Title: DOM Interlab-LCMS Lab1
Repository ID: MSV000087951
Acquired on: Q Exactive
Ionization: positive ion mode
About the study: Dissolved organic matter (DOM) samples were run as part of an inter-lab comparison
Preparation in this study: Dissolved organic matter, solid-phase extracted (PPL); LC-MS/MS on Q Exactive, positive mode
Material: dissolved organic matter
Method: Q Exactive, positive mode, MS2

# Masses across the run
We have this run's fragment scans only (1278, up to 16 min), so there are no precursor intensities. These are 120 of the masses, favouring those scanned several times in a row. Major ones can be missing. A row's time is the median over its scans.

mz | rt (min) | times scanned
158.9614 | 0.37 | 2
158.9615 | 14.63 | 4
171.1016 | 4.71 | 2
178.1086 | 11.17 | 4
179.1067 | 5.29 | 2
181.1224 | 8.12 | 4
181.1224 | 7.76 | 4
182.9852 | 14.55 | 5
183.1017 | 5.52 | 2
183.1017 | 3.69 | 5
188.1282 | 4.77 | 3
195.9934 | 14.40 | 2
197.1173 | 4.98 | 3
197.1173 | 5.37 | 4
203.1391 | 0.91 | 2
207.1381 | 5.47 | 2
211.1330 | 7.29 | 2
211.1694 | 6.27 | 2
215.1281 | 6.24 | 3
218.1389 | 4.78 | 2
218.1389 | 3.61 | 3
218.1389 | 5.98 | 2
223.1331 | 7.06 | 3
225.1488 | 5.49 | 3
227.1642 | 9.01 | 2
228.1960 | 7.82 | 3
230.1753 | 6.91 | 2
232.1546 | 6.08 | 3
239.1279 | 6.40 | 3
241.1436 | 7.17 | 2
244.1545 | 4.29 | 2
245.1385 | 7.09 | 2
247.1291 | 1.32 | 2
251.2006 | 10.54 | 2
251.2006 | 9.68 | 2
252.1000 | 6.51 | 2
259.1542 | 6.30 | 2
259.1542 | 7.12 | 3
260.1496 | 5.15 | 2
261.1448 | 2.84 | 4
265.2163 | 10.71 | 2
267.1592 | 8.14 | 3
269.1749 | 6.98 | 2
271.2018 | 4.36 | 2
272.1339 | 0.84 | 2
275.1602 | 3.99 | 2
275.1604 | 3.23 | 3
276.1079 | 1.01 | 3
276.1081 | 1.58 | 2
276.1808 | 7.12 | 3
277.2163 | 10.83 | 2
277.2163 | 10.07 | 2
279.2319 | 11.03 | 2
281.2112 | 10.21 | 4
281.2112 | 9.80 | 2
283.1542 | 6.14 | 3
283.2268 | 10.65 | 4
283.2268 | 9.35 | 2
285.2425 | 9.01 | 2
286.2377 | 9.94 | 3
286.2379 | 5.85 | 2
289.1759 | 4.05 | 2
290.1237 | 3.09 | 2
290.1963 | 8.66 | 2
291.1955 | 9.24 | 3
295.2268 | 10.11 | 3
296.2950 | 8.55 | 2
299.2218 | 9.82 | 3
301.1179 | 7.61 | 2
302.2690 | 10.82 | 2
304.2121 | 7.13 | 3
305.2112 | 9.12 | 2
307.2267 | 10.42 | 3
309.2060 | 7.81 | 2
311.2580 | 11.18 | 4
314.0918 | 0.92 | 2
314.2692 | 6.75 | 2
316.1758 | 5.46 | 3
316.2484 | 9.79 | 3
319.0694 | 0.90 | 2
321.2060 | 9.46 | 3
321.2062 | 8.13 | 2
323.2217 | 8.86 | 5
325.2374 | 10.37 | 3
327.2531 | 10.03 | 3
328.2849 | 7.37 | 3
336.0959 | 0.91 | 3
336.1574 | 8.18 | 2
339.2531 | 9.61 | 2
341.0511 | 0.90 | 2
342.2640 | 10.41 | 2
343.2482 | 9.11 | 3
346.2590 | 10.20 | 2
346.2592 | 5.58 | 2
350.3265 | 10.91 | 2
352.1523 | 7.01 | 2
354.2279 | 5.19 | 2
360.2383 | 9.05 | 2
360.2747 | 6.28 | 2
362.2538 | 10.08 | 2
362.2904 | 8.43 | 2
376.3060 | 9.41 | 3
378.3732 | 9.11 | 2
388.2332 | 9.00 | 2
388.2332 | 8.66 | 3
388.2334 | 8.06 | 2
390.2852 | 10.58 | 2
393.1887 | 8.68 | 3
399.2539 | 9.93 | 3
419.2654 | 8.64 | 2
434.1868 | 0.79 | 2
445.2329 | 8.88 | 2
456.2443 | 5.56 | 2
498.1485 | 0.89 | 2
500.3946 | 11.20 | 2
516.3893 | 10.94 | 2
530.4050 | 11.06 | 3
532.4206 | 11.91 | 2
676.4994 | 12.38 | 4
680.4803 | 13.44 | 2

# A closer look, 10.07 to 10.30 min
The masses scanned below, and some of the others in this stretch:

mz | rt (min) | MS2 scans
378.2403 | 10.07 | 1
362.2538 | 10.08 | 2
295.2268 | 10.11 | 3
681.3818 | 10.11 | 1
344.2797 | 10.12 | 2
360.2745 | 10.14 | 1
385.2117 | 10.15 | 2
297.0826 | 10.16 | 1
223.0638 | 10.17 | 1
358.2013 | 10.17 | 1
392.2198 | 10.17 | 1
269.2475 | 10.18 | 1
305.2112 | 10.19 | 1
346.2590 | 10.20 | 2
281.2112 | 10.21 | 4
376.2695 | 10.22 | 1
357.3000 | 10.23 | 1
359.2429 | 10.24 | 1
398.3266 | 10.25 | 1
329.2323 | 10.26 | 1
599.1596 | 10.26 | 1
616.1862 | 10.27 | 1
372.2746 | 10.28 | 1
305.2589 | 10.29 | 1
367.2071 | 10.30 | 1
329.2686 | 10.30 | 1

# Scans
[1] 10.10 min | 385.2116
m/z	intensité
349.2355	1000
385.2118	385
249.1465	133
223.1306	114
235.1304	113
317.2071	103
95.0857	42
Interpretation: C19H35ClNaO4+; most likely C19H35ClO4 as [M+Na]+. No structure assigned.
Peak formulas, by exact mass:
385.2118 = C19H35ClNaO4+ precursor
349.2355 = C19H34NaO4+ (loss of HCl)
249.1465 = C13H22NaO3+
235.1304 = C12H20NaO3+
223.1306 = C11H20NaO3+
95.0857 = C7H11+

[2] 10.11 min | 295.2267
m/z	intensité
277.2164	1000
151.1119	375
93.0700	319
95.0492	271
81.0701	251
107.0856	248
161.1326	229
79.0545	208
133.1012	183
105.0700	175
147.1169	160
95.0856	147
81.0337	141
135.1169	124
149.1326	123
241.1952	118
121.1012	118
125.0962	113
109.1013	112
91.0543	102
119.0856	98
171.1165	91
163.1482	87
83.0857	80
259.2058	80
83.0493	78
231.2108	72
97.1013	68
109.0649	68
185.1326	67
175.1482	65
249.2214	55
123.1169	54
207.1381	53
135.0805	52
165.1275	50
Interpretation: Tentatively the lipid FA 18:3;O (C18H30O3, [M+H]+).
Peak formulas, by exact mass:
277.2164 = C18H29O2+ (loss of H2O)
259.2058 = C18H27O+ (loss of 2 H2O)
249.2214 = C17H29O+ (loss of CH2O2)
241.1952 = C18H25+ (loss of 3 H2O)
231.2108 = C17H27+ (loss of CH2O2 + H2O)
207.1381 = C13H19O2+ (loss of C5H12O)
175.1482 = C13H19+
165.1275 = C11H17O+
163.1482 = C12H19+
161.1326 = C12H17+
151.1119 = C10H15O+
149.1326 = C11H17+
147.1169 = C11H15+
135.1169 = C10H15+
135.0805 = C9H11O+
133.1012 = C10H13+
125.0962 = C8H13O+
123.1169 = C9H15+
119.0856 = C9H11+
109.1013 = C8H13+
109.0649 = C7H9O+
107.0856 = C8H11+
105.0700 = C8H9+
97.1013 = C7H13+
95.0856 = C7H11+
95.0492 = C6H7O+
93.0700 = C7H9+
91.0543 = C7H7+
83.0857 = C6H11+
83.0493 = C5H7O+
81.0701 = C6H9+
81.0337 = C5H5O+
79.0545 = C6H7+

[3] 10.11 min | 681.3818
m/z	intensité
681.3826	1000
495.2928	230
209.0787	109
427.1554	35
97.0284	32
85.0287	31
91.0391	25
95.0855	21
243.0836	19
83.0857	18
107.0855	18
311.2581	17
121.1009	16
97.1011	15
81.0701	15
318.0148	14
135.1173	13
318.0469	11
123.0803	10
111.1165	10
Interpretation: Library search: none. Formula: undetermined. Fragments with one fitting formula: 135.1173 C10H15+, 107.0855 C8H11+, 97.1011 C7H13+, 97.0284 C5H5O2+, 95.0855 C7H11+, 91.0391 C3H7O3+, 85.0287 C4H5O2+, 83.0857 C6H11+, 81.0701 C6H9+.

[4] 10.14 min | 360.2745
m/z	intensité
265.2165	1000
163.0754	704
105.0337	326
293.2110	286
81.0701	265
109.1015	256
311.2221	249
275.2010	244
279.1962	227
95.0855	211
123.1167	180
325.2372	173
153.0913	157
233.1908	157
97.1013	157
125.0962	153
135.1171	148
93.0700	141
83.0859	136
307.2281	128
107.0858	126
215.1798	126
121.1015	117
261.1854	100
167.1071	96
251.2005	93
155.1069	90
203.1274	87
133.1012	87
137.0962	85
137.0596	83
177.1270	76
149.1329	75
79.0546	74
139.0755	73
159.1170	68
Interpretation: Composition C19H38NO5+; not identified further.
Peak formulas, by exact mass:
325.2372 = C19H33O4+ (loss of H2O + NH3)
311.2221 = C18H31O4+
307.2281 = C19H31O3+ (loss of 2 H2O + NH3)
293.2110 = C18H29O3+
279.1962 = C17H27O3+
275.2010 = C18H27O2+
265.2165 = C17H29O2+
261.1854 = C17H25O2+
251.2005 = C16H27O2+
233.1908 = C16H25O+
215.1798 = C16H23+
203.1274 = C10H19O4+
177.1270 = C12H17O+
167.1071 = C10H15O2+
163.0754 = C10H11O2+
159.1170 = C12H15+
155.1069 = C9H15O2+
153.0913 = C9H13O2+
149.1329 = C11H17+
139.0755 = C8H11O2+
137.0962 = C9H13O+
137.0596 = C8H9O2+
135.1171 = C10H15+
133.1012 = C10H13+
125.0962 = C8H13O+
123.1167 = C9H15+
109.1015 = C8H13+
107.0858 = C8H11+
105.0337 = C7H5O+
97.1013 = C7H13+
95.0855 = C7H11+
93.0700 = C7H9+
83.0859 = C6H11+
81.0701 = C6H9+
79.0546 = C6H7+

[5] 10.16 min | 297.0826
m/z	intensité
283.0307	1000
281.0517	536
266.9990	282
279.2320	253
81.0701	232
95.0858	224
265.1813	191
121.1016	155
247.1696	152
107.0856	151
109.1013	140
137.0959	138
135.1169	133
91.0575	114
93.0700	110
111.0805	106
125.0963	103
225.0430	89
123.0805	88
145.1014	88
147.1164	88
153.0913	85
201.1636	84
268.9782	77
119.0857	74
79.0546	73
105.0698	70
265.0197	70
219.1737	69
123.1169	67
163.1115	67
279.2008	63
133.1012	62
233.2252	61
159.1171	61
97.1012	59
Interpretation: Likely metal adduct ion.

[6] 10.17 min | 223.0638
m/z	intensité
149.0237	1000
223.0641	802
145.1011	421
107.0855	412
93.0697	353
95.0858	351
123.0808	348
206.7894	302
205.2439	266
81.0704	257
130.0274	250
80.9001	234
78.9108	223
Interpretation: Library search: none. Formula: undetermined. Fragments with one fitting formula: 107.0855 C8H11+, 95.0858 C7H11+, 93.0697 C7H9+, 81.0704 C6H9+.

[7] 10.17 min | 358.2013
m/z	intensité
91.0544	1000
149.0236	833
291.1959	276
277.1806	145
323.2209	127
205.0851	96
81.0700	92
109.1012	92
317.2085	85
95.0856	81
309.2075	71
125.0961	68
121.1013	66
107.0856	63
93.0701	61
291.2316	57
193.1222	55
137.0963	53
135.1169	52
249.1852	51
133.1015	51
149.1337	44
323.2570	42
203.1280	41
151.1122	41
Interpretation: [M+NH4]+ of C21H24O4; a weak lead is 1-O-butyl 2-O-(1-phenylpropyl) benzene-1,2-dicarboxylate, CCCCOC(=O)c1ccccc1C(=O)OC(CC)c1ccccc1 or something close to it. Likely class: Benzene and substituted derivatives.
Ranked candidates for C21H24O4 [M+NH4]+:
1-O-butyl 2-O-(1-phenylpropyl) benzene-1,2-dicarboxylate, CCCCOC(=O)c1ccccc1C(=O)OC(CC)c1ccccc1 (28%)
1-O-butyl 2-O-(3-phenylpropyl) benzene-1,2-dicarboxylate, CCCCOC(=O)c1ccccc1C(=O)OCCCc1ccccc1 (4%)
not listed (68%)
Peak formulas, by exact mass:
291.1959 = C18H27O3+ (loss of C3HNO)
277.1806 = C17H25O3+ (loss of C4H3NO)
249.1852 = C16H25O2+
203.1280 = C10H19O4+
193.1222 = C12H17O2+
151.1122 = C10H15O+
149.0236 = C8H5O3+
137.0963 = C9H13O+
135.1169 = C10H15+
133.1015 = C10H13+
125.0961 = C8H13O+
109.1012 = C8H13+
107.0856 = C8H11+
95.0856 = C7H11+
93.0701 = C7H9+
91.0544 = C7H7+
81.0700 = C6H9+

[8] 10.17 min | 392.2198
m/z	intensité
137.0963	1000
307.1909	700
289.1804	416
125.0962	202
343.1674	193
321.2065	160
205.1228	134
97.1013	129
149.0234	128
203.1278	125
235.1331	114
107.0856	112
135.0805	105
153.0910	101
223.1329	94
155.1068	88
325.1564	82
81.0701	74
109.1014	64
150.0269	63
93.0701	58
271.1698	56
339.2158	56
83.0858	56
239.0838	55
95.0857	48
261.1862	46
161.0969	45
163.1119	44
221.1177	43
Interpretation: Ion formula probably C19H35ClNO5+.
Peak formulas, by exact mass:
343.1674 = C18H28ClO4+
325.1564 = C18H26ClO3+
205.1228 = C13H17O2+
203.1278 = C10H19O4+
163.1119 = C11H15O+
161.0969 = C11H13O+
155.1068 = C9H15O2+
153.0910 = C9H13O2+
149.0234 = C8H5O3+
137.0963 = C9H13O+
135.0805 = C9H11O+
125.0962 = C8H13O+
109.1014 = C8H13+
107.0856 = C8H11+
97.1013 = C7H13+
95.0857 = C7H11+
93.0701 = C7H9+
83.0858 = C6H11+
81.0701 = C6H9+

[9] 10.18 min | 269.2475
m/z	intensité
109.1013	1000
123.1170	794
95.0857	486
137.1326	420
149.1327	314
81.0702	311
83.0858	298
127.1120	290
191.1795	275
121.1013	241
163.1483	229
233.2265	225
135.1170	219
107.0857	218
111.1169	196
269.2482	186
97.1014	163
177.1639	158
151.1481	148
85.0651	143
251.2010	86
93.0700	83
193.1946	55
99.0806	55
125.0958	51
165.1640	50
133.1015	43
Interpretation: C17H33O2+; most likely C17H32O2 as [M+H]+. No structure assigned.
Peak formulas, by exact mass:
269.2482 = C17H33O2+ precursor
233.2265 = C17H29+ (loss of 2 H2O)
193.1946 = C14H25+ (loss of C3H8O2)
191.1795 = C14H23+
165.1640 = C12H21+
151.1481 = C11H19+
137.1326 = C10H17+
135.1170 = C10H15+
133.1015 = C10H13+
127.1120 = C8H15O+
125.0958 = C8H13O+
123.1170 = C9H15+
111.1169 = C8H15+
109.1013 = C8H13+
107.0857 = C8H11+
99.0806 = C6H11O+
97.1014 = C7H13+
95.0857 = C7H11+
93.0700 = C7H9+
85.0651 = C5H9O+
83.0858 = C6H11+
81.0702 = C6H9+

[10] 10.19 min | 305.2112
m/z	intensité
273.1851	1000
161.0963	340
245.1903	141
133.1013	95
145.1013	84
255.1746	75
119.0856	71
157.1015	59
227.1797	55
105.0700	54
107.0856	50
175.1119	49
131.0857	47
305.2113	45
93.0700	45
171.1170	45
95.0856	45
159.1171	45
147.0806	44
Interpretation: Composition C19H29O3+; not identified further.
Peak formulas, by exact mass:
305.2113 = C19H29O3+ precursor
273.1851 = C18H25O2+ (loss of CH4O)
255.1746 = C18H23O+
245.1903 = C17H25O+ (loss of C2H4O2)
227.1797 = C17H23+ (loss of C2H6O3)
175.1119 = C12H15O+
171.1170 = C13H15+
161.0963 = C11H13O+
159.1171 = C12H15+
157.1015 = C12H13+
147.0806 = C10H11O+
145.1013 = C11H13+
133.1013 = C10H13+
131.0857 = C10H11+
119.0856 = C9H11+
107.0856 = C8H11+
105.0700 = C8H9+
95.0856 = C7H11+
93.0700 = C7H9+

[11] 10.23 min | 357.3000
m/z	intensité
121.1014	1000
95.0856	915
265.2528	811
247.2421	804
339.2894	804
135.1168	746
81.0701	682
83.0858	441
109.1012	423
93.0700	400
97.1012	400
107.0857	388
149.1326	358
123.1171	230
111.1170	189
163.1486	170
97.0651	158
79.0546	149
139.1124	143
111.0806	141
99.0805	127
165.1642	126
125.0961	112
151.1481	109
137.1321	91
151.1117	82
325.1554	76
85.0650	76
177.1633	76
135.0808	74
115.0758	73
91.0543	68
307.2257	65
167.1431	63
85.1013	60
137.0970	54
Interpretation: [M+H]+ of MG 18:1, C21H40O4; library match, given at the level the spectrum supports. (monoacylglycerol).
Peak formulas, by exact mass:
339.2894 = C21H39O3+ (loss of H2O)
265.2528 = C18H33O+ (loss of C3H8O3)
247.2421 = C18H31+
165.1642 = C12H21+
163.1486 = C12H19+
151.1481 = C11H19+
149.1326 = C11H17+
139.1124 = C9H15O+
137.1321 = C10H17+
135.1168 = C10H15+
125.0961 = C8H13O+
123.1171 = C9H15+
111.1170 = C8H15+
111.0806 = C7H11O+
109.1012 = C8H13+
107.0857 = C8H11+
99.0805 = C6H11O+
97.1012 = C7H13+
97.0651 = C6H9O+
95.0856 = C7H11+
93.0700 = C7H9+
85.1013 = C6H13+
85.0650 = C5H9O+
83.0858 = C6H11+
81.0701 = C6H9+
79.0546 = C6H7+

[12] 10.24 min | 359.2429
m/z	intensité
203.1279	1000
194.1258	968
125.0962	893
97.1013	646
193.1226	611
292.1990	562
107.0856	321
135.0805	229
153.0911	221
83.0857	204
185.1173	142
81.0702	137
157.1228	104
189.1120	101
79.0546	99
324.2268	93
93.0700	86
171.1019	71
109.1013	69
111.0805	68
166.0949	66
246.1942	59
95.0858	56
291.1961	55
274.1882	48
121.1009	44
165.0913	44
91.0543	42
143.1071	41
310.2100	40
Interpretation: C19H35O6+; most likely C19H34O6 as [M+H]+. No structure assigned. Likely class: Fatty Acyls.
Peak formulas, by exact mass:
291.1961 = C18H27O3+
203.1279 = C10H19O4+
193.1226 = C12H17O2+
189.1120 = C9H17O4+
185.1173 = C10H17O3+
171.1019 = C9H15O3+
165.0913 = C10H13O2+
157.1228 = C9H17O2+
153.0911 = C9H13O2+
143.1071 = C8H15O2+
135.0805 = C9H11O+
125.0962 = C8H13O+
111.0805 = C7H11O+
109.1013 = C8H13+
107.0856 = C8H11+
97.1013 = C7H13+
95.0858 = C7H11+
93.0700 = C7H9+
91.0543 = C7H7+
83.0857 = C6H11+
81.0702 = C6H9+
79.0546 = C6H7+

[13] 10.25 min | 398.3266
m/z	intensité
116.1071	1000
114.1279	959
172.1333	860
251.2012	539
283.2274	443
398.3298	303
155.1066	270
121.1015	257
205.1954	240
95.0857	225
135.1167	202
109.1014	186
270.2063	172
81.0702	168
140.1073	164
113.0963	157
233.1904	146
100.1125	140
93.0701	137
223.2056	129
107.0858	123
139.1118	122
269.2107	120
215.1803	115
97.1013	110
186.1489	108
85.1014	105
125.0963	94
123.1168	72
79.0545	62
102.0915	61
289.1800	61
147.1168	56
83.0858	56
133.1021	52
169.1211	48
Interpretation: Ion formula probably C23H44NO4+.
Peak formulas, by exact mass:
398.3298 = C23H44NO4+ precursor
283.2274 = C17H31O3+
270.2063 = C15H28NO3+
269.2107 = C16H29O3+
251.2012 = C16H27O2+
223.2056 = C15H27O+
215.1803 = C16H23+
205.1954 = C15H25+
186.1489 = C10H20NO2+
172.1333 = C9H18NO2+
155.1066 = C9H15O2+
147.1168 = C11H15+
140.1073 = C8H14NO+
139.1118 = C9H15O+
135.1167 = C10H15+
133.1021 = C10H13+
125.0963 = C8H13O+
123.1168 = C9H15+
116.1071 = C6H14NO+
114.1279 = C7H16N+
113.0963 = C7H13O+
109.1014 = C8H13+
107.0858 = C8H11+
102.0915 = C5H12NO+
100.1125 = C6H14N+
97.1013 = C7H13+
95.0857 = C7H11+
93.0701 = C7H9+
85.1014 = C6H13+
83.0858 = C6H11+
81.0702 = C6H9+
79.0545 = C6H7+

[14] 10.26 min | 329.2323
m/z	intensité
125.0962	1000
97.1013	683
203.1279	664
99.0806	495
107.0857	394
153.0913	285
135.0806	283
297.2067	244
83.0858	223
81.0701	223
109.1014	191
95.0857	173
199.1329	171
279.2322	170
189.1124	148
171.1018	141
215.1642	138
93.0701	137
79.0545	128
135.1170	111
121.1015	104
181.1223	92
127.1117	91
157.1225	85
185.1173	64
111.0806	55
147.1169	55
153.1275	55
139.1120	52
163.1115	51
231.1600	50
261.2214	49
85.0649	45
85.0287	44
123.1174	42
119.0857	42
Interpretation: C18H33O5+; most likely C18H32O5 as [M+H]+. No structure assigned.
Peak formulas, by exact mass:
297.2067 = C17H29O4+ (loss of CH4O)
231.1600 = C12H23O4+ (loss of C6H10O)
215.1642 = C12H23O3+
203.1279 = C10H19O4+
199.1329 = C11H19O3+
189.1124 = C9H17O4+
185.1173 = C10H17O3+
181.1223 = C11H17O2+
171.1018 = C9H15O3+
163.1115 = C11H15O+
157.1225 = C9H17O2+
153.1275 = C10H17O+
153.0913 = C9H13O2+
147.1169 = C11H15+
139.1120 = C9H15O+
135.1170 = C10H15+
135.0806 = C9H11O+
127.1117 = C8H15O+
125.0962 = C8H13O+
123.1174 = C9H15+
119.0857 = C9H11+
111.0806 = C7H11O+
109.1014 = C8H13+
107.0857 = C8H11+
99.0806 = C6H11O+
97.1013 = C7H13+
95.0857 = C7H11+
93.0701 = C7H9+
85.0649 = C5H9O+
85.0287 = C4H5O2+
83.0858 = C6H11+
81.0701 = C6H9+
79.0545 = C6H7+

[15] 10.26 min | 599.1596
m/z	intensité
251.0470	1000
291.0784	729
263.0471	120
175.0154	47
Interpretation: C30H33O9P2+; most likely C30H32O9P2 as [M+H]+. No structure assigned. Likely class: Organic phosphoric acids and derivatives.
Ranked candidates for C30H32O9P2 [M+H]+:
CC(COP(=O)(Oc1ccccc1)Oc1ccccc1)OC(C)COP(=O)(Oc1ccccc1)Oc1ccccc1 (11%)
O=P(OCCCOCCCOP(=O)(Oc1ccccc1)Oc1ccccc1)(Oc1ccccc1)Oc1ccccc1 (in silico) (6%)
CC(COCC(C)OP(=O)(Oc1ccccc1)Oc1ccccc1)OP(=O)(Oc1ccccc1)Oc1ccccc1 (in silico) (4%)
not listed (79%)
Peak formulas, by exact mass:
291.0784 = C15H16O4P+
263.0471 = C13H12O4P+
251.0470 = C12H12O4P+
175.0154 = C6H8O4P+

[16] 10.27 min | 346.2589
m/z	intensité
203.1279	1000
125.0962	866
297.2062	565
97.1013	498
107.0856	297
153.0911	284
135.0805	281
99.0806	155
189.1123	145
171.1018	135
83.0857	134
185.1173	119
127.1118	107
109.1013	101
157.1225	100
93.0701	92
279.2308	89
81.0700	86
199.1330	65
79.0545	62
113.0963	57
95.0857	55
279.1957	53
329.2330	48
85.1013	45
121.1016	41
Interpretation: Appears at about the same time as scan 14, and together they fit one molecule, C18H32O5, as [M+H]+ there and [M+NH4]+ here. The ion is then C18H36NO5+.
Peak formulas, by exact mass:
329.2330 = C18H33O5+ (loss of NH3)
297.2062 = C17H29O4+
279.1957 = C17H27O3+
203.1279 = C10H19O4+
199.1330 = C11H19O3+
189.1123 = C9H17O4+
185.1173 = C10H17O3+
171.1018 = C9H15O3+
157.1225 = C9H17O2+
153.0911 = C9H13O2+
135.0805 = C9H11O+
127.1118 = C8H15O+
125.0962 = C8H13O+
113.0963 = C7H13O+
109.1013 = C8H13+
107.0856 = C8H11+
99.0806 = C6H11O+
97.1013 = C7H13+
95.0857 = C7H11+
93.0701 = C7H9+
85.1013 = C6H13+
83.0857 = C6H11+
81.0700 = C6H9+
79.0545 = C6H7+

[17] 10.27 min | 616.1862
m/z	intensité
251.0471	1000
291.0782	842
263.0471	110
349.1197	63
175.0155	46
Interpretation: Appears at about the same time as scan 15, and the two masses fit one molecule, C30H32O9P2, as [M+H]+ there and [M+NH4]+ here. [M+NH4]+ of C30H32O9P2; a weak lead is CC(COP(=O)(Oc1ccccc1)Oc1ccccc1)OC(C)COP(=O)(Oc1ccccc1)Oc1ccccc1 or something close to it. Likely class: Organic phosphoric acids and derivatives.
Ranked candidates for C30H32O9P2 [M+NH4]+:
CC(COP(=O)(Oc1ccccc1)Oc1ccccc1)OC(C)COP(=O)(Oc1ccccc1)Oc1ccccc1 (11%)
O=P(OCCCOCCCOP(=O)(Oc1ccccc1)Oc1ccccc1)(Oc1ccccc1)Oc1ccccc1 (in silico) (8%)
CC(COCC(C)OP(=O)(Oc1ccccc1)Oc1ccccc1)OP(=O)(Oc1ccccc1)Oc1ccccc1 (in silico) (7%)
not listed (74%)
Peak formulas, by exact mass:
349.1197 = C18H22O5P+
291.0782 = C15H16O4P+
263.0471 = C13H12O4P+
251.0471 = C12H12O4P+
175.0155 = C6H8O4P+

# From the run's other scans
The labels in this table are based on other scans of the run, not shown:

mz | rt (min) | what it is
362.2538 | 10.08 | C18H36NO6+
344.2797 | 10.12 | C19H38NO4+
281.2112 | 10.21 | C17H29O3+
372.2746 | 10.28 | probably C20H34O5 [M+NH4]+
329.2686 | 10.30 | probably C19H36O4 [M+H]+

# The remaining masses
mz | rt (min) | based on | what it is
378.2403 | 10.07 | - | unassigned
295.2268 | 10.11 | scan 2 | tentatively FA 18:3;O, C18H30O3 [M+H]+
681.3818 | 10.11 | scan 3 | unassigned
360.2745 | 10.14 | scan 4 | C19H38NO5+
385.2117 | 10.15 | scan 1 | probably C19H35ClO4 [M+Na]+
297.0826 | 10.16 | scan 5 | probably a metal adduct ion
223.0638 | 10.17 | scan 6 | unassigned
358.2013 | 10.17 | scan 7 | tentatively 1-O-butyl 2-O-(1-phenylpropyl) benzene-1,2-dicarboxylate or an isomer, C21H24O4 [M+NH4]+, usually a lab contaminant
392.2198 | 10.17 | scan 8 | tentatively C19H35ClNO5+
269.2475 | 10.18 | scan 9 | probably C17H32O2 [M+H]+
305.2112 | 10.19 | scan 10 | C19H29O3+
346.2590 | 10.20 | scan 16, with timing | probably [M+NH4]+ of the molecule that gives 329.2323 (C18H32O5)
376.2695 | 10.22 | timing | probably [M+NH4]+ of the molecule that gives 359.2429 (C19H34O6)
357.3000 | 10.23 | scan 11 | putatively MG 18:1, C21H40O4 [M+H]+
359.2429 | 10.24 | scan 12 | probably C19H34O6 [M+H]+
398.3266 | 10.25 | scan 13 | tentatively C23H44NO4+
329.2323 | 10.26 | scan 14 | probably C18H32O5 [M+H]+
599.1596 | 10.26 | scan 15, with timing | probably [M+H]+ of the molecule that gives 616.1862 (C30H32O9P2), usually a lab contaminant
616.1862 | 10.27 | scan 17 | tentatively CC(COP(=O)(Oc1ccccc1)Oc1ccccc1)OC(C)COP(=O)(Oc1ccccc1)Oc1ccccc1 or an isomer, C30H32O9P2 [M+NH4]+, usually a lab contaminant
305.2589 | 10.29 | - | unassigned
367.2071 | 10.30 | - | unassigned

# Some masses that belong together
- At 10.24 min, 2 masses probably come from one molecule, C19H34O6: 359.2429 [M+H]+ and 376.2695 [M+NH4]+.
- At 10.26 min, 2 masses probably come from one molecule, C18H32O5: 329.2323 [M+H]+ and 346.2590 [M+NH4]+.
- At 10.27 min, 2 masses probably come from one molecule, tentatively CC(COP(=O)(Oc1ccccc1)Oc1ccccc1)OC(C)COP(=O)(Oc1ccccc1)Oc1ccccc1 or an isomer (C30H32O9P2), usually a lab contaminant: 616.1862 [M+NH4]+ and 599.1596 [M+H]+.